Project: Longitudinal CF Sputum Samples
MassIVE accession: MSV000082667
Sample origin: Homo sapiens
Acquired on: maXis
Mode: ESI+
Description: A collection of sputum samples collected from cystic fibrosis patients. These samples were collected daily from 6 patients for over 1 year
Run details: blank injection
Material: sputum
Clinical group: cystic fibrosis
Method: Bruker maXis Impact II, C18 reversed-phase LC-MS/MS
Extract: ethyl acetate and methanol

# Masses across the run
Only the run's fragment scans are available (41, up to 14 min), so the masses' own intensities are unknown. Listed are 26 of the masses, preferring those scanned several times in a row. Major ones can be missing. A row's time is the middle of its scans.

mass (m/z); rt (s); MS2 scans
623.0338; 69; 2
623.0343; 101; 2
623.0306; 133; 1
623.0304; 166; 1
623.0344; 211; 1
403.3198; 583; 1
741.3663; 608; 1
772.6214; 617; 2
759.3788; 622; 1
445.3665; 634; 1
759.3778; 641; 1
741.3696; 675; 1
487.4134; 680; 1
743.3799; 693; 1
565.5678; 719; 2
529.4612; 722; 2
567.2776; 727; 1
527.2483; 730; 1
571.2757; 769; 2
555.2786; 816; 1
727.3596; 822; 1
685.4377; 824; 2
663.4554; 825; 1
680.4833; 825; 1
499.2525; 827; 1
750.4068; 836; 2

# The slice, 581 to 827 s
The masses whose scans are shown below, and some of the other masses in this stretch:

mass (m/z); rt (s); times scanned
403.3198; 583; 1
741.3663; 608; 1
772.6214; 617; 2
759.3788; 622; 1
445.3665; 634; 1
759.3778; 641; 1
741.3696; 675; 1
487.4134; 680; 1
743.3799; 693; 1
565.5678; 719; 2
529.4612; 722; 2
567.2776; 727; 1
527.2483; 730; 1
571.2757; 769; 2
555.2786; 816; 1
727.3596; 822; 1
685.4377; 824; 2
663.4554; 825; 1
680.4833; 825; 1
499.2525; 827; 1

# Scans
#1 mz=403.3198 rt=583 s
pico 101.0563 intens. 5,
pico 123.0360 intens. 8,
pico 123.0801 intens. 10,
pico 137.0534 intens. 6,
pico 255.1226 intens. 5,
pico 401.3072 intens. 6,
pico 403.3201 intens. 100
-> Ion formula probably C26H43O3+. A better scan would help confirm this.

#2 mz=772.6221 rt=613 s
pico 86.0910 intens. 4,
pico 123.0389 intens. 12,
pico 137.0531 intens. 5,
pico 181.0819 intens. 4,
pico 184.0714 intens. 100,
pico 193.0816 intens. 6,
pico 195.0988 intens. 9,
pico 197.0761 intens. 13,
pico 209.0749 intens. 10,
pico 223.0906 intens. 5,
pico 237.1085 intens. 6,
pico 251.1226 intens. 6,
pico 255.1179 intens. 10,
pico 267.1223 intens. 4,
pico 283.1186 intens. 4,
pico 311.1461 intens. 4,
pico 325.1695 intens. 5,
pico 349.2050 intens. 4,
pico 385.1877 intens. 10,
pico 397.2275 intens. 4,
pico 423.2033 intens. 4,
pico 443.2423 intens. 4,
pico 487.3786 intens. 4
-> Level 3: PC O-36:2 | C44H86NO7P | [M+H]+.
Peak assignments: 184.0714 C5H15NO4P+

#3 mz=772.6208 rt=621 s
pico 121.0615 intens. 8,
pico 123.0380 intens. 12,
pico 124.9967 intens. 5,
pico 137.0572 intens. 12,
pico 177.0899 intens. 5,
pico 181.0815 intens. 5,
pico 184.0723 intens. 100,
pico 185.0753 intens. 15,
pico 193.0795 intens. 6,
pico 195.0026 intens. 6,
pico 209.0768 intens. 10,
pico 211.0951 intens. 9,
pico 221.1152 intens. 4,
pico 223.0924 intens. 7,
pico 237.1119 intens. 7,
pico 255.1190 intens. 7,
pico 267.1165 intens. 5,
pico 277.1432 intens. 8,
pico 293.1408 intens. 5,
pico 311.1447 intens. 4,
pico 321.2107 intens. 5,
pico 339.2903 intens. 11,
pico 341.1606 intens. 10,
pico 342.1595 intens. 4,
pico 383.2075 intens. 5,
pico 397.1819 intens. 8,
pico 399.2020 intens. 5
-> [M+H]+ of PC O-36:2, C44H86NO7P (rule-based lipid annotation).
Peak assignments: 177.0899 C11H13O2+; 184.0723 C5H15NO4P+; 211.0951 C11H15O4+; 221.1152 C13H17O3+; 237.1119 C13H17O4+; 277.1432 C16H21O4+; 339.2903 C21H39O3+

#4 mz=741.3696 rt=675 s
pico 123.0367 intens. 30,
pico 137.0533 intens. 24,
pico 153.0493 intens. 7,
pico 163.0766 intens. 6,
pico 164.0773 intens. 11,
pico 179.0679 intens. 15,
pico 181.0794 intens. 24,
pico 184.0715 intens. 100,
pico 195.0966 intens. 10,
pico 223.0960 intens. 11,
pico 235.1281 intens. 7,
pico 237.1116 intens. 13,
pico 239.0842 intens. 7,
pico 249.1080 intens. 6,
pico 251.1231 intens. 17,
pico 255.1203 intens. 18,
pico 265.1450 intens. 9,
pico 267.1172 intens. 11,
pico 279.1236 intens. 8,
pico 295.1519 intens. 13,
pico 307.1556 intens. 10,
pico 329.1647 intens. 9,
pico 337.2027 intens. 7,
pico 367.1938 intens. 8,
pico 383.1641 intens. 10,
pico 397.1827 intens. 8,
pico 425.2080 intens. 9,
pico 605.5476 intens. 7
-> No confident formula. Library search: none.

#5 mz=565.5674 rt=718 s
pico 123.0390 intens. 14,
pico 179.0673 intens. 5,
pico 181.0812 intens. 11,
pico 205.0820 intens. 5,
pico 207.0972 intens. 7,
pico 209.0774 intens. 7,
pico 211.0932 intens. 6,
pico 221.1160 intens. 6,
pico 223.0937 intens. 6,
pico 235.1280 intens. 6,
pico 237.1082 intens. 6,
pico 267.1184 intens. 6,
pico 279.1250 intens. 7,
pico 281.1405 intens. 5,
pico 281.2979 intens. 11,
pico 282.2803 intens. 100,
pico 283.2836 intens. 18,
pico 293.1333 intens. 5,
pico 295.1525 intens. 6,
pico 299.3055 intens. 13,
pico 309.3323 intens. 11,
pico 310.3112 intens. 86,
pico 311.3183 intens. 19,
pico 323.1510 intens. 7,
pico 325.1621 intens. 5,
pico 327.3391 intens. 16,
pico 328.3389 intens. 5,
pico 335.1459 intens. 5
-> Ion formula probably C36H73N2O2+. A better scan would help confirm this. (p = 0.81).
Peak assignments: 282.2803 C18H36NO+; 299.3055 C18H39N2O+; 310.3112 C20H40NO+; 327.3391 C20H43N2O+
Ranked candidates for C36H72N2O2 [M+H]+: 25% N-[2-(hexadecanoylamino)ethyl]octadecanamide, CCCCCCCCCCCCCCCCCC(=O)NCCNC(=O)CCCCCCCCCCCCCCC; 7% N-[4-(hexadecanoylamino)butyl]hexadecanamide, CCCCCCCCCCCCCCCC(=O)NCCCCNC(=O)CCCCCCCCCCCCCCC; 68% not listed

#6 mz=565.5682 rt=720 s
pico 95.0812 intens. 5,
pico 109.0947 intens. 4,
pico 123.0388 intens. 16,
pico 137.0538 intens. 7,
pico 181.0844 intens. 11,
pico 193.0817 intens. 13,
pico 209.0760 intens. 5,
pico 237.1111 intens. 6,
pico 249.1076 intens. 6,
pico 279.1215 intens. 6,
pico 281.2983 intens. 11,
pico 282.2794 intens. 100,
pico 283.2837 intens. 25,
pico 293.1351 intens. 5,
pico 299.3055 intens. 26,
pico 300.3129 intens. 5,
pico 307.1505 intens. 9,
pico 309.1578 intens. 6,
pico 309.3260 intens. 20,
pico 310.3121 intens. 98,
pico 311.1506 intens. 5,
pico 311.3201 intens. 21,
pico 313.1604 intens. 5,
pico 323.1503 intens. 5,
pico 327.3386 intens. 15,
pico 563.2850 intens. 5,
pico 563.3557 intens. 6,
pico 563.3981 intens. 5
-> Ion formula probably C36H73N2O2+. A better scan would help confirm this. (p = 0.78).
Peak assignments: 282.2794 C18H36NO+; 299.3055 C18H39N2O+; 309.3260 C20H41N2+; 310.3121 C20H40NO+; 327.3386 C20H43N2O+
Ranked candidates for C36H72N2O2 [M+H]+: 15% N-[2-(hexadecanoylamino)ethyl]octadecanamide, CCCCCCCCCCCCCCCCCC(=O)NCCNC(=O)CCCCCCCCCCCCCCC; 8% N-[4-(hexadecanoylamino)butyl]hexadecanamide, CCCCCCCCCCCCCCCC(=O)NCCCCNC(=O)CCCCCCCCCCCCCCC; 77% not listed

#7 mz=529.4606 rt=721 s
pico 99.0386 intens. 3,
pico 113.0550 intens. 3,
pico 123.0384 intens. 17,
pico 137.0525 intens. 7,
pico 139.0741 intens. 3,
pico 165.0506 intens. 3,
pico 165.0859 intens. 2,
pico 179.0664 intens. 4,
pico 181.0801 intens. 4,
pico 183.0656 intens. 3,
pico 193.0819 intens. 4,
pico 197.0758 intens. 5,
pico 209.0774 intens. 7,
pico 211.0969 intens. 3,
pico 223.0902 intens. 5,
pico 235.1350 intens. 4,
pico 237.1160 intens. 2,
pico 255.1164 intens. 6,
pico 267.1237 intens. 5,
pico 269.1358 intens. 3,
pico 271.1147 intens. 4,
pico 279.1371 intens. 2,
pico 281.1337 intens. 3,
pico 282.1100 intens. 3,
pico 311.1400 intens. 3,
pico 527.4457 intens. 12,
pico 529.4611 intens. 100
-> Ion formula probably C33H62NaO3+. This ion alone may not settle the call.

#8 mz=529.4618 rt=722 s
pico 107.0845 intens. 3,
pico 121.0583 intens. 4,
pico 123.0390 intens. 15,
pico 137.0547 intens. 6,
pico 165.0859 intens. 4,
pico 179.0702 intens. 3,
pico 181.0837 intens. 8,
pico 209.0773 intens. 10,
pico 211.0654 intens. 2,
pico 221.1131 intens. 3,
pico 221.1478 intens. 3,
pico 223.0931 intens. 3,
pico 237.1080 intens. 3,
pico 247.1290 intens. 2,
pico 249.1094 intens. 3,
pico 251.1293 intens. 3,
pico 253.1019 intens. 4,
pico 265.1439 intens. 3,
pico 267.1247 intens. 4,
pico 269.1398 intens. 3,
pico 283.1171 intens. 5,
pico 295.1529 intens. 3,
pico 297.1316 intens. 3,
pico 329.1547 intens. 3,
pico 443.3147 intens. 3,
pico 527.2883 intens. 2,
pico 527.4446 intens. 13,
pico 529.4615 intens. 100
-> Ion formula probably C33H62NaO3+. This ion alone may not settle the call.

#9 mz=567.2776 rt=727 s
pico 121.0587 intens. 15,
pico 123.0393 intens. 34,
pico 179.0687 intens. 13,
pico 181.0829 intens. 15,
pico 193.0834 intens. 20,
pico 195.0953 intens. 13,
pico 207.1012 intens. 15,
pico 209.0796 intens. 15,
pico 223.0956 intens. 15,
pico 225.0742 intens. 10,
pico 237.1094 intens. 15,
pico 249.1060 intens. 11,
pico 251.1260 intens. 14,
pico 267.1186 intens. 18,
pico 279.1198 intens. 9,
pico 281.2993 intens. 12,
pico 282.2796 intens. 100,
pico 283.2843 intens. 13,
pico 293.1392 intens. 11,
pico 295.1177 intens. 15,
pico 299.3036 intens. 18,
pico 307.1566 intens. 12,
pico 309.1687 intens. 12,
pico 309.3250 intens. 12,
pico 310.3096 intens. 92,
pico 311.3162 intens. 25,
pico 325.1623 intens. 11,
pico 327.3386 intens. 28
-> Ion formula probably C29H43O11+. This spectrum alone may not be enough to confirm it. Some main peaks are unassigned, so the spectrum may be mixed.

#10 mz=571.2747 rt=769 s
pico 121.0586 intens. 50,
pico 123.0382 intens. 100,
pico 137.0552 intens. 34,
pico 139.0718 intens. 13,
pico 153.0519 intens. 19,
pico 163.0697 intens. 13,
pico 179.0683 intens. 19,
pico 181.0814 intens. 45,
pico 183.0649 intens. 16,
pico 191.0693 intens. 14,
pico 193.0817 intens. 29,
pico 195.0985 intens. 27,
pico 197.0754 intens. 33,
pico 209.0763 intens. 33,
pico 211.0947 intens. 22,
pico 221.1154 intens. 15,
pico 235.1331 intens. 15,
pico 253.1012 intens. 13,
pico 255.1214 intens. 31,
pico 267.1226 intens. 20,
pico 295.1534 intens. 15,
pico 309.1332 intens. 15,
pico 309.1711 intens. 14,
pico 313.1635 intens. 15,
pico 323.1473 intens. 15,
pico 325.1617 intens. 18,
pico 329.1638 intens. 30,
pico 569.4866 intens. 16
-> Ion formula probably C34H39N2O6+. This spectrum alone may not be enough to confirm it. (p = 0.55).
Peak assignments: 123.0382 C2H7N2O4+; 137.0552 C3H9N2O4+; 139.0718 C3H11N2O4+; 163.0697 C5H11N2O4+; 179.0683 C10H11O3+; 181.0814 C5H13N2O5+; 183.0649 C9H11O4+; 191.0693 C11H11O3+; 193.0817 C6H13N2O5+; 195.0985 C6H15N2O5+; 197.0754 C5H13N2O6+; 209.0763 C6H13N2O6+; 211.0947 C11H15O4+; 221.1154 C13H17O3+; 235.1331 C14H19O3+; 253.1012 C20H13+; 255.1214 C13H19O5+; 267.1226 C14H19O5+; 295.1534 C16H23O5+; 309.1332 C16H21O6+; 313.1635 C16H25O6+; 323.1473 C17H23O6+; 325.1617 C17H25O6+; 329.1638 C22H21N2O+

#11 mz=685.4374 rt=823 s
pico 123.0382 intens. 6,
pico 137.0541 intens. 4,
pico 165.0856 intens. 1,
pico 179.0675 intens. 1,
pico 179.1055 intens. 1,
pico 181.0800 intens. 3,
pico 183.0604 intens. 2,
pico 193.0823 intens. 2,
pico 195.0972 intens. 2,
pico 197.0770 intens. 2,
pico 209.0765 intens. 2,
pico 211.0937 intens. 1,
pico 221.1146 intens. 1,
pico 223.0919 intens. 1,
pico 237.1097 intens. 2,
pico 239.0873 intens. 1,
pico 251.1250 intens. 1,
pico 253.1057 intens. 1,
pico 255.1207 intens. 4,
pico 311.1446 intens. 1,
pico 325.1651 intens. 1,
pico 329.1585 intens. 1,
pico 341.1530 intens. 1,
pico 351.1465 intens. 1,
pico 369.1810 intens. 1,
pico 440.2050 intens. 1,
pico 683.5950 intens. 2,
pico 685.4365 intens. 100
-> The ion is C42H63NaO4P+. This ion alone may not settle the call.

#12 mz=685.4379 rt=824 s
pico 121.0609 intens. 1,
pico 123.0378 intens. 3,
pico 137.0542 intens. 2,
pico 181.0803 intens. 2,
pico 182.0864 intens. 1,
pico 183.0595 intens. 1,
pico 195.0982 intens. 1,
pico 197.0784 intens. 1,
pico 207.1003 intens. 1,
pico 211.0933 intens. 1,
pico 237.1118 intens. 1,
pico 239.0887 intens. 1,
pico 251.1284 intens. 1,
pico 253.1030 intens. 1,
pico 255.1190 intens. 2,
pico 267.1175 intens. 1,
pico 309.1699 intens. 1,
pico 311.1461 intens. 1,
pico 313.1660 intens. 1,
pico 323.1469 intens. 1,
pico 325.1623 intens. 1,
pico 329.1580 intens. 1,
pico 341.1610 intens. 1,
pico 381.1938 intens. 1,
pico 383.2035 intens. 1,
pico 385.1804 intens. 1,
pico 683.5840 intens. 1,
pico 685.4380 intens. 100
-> The ion is C42H63NaO4P+. This ion alone may not settle the call.

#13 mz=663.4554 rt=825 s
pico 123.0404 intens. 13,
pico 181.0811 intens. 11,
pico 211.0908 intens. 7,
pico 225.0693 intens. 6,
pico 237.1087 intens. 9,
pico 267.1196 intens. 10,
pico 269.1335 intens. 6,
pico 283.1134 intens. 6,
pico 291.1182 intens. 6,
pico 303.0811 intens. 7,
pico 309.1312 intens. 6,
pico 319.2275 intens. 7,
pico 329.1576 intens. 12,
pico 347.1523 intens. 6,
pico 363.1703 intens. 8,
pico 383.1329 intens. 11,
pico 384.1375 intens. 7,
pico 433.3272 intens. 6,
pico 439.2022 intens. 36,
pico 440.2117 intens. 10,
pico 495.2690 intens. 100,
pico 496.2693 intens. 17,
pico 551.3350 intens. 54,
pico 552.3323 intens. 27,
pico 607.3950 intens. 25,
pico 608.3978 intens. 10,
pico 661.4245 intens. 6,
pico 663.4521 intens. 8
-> [M+H]+ of C42H63O4P; probably Tris(2,4-di-tert-butylphenyl)phosphate, CC(C)(C)c1ccc(OP(=O)(Oc2ccc(C(C)(C)C)cc2C(C)(C)C)Oc2ccc(C(C)(C)C)cc2C(C)(C)C)c(C(C)(C)C)c1 or a near isomer. A better scan would help confirm this. (p = 0.71).
Peak assignments: 269.1335 C21H17+; 283.1134 C21H15O+; 291.1182 C23H15+; 439.2022 C26H32O4P+; 495.2690 C30H40O4P+; 607.3950 C38H56O4P+ loss of C4H8; 663.4521 C42H64O4P+ precursor
Ranked candidates for C42H63O4P [M+H]+: 42% Tris(2,4-di-tert-butylphenyl)phosphate, CC(C)(C)c1ccc(OP(=O)(Oc2ccc(C(C)(C)C)cc2C(C)(C)C)Oc2ccc(C(C)(C)C)cc2C(C)(C)C)c(C(C)(C)C)c1; 4% tris(2,5-ditert-butylphenyl) phosphate, CC(C)(C)c1ccc(C(C)(C)C)c(OP(=O)(Oc2cc(C(C)(C)C)ccc2C(C)(C)C)Oc2cc(C(C)(C)C)ccc2C(C)(C)C)c1; 3% tris(2,6-ditert-butylphenyl) phosphate, CC(C)(C)c1cccc(C(C)(C)C)c1OP(=O)(Oc1c(C(C)(C)C)cccc1C(C)(C)C)Oc1c(C(C)(C)C)cccc1C(C)(C)C; 51% not listed

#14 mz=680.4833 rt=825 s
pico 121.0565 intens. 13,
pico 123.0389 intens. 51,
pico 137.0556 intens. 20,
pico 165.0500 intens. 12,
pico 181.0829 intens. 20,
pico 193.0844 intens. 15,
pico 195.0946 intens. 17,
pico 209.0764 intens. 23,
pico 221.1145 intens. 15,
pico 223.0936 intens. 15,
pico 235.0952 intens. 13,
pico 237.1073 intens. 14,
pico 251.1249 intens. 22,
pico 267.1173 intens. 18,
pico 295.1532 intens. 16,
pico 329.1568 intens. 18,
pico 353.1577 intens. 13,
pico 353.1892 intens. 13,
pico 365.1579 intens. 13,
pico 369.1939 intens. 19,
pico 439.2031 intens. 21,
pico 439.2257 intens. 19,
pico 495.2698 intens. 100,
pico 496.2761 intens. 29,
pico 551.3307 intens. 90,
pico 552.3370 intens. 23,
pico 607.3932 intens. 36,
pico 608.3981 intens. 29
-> Comes out with scan 13, and together they fit one molecule, C42H63O4P, as [M+H]+ there and [M+NH4]+ here. That would make the ion C42H67NO4P+.

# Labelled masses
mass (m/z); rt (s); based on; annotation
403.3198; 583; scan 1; tentatively C26H43O3+
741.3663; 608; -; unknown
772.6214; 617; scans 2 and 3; PC O-36:2, C44H86NO7P [M+H]+
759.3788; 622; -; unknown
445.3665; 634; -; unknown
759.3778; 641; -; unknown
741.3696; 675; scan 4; unknown
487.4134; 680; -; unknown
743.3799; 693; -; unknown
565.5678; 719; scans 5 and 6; tentatively C36H73N2O2+
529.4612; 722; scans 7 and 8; tentatively C33H62NaO3+
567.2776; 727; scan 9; tentatively C29H43O11+ (the spectrum may be mixed)
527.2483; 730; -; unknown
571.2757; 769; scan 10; tentatively C34H39N2O6+
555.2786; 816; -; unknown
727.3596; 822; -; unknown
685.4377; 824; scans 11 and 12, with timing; probably [M+Na]+ of the molecule that gives 663.4554 (likely Tris(2,4-di-tert-butylphenyl)phosphate or an isomer), usually a lab contaminant
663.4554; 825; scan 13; likely Tris(2,4-di-tert-butylphenyl)phosphate or an isomer, C42H63O4P [M+H]+, usually a lab contaminant
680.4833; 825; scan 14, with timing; probably [M+NH4]+ of the molecule that gives 663.4554 (likely Tris(2,4-di-tert-butylphenyl)phosphate or an isomer), usually a lab contaminant
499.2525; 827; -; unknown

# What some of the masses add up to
- At 825 s, 3 masses probably come from one molecule, likely Tris(2,4-di-tert-butylphenyl)phosphate or an isomer (C42H63O4P), usually a lab contaminant: 663.4554 [M+H]+, 685.4377 [M+Na]+ and 680.4833 [M+NH4]+.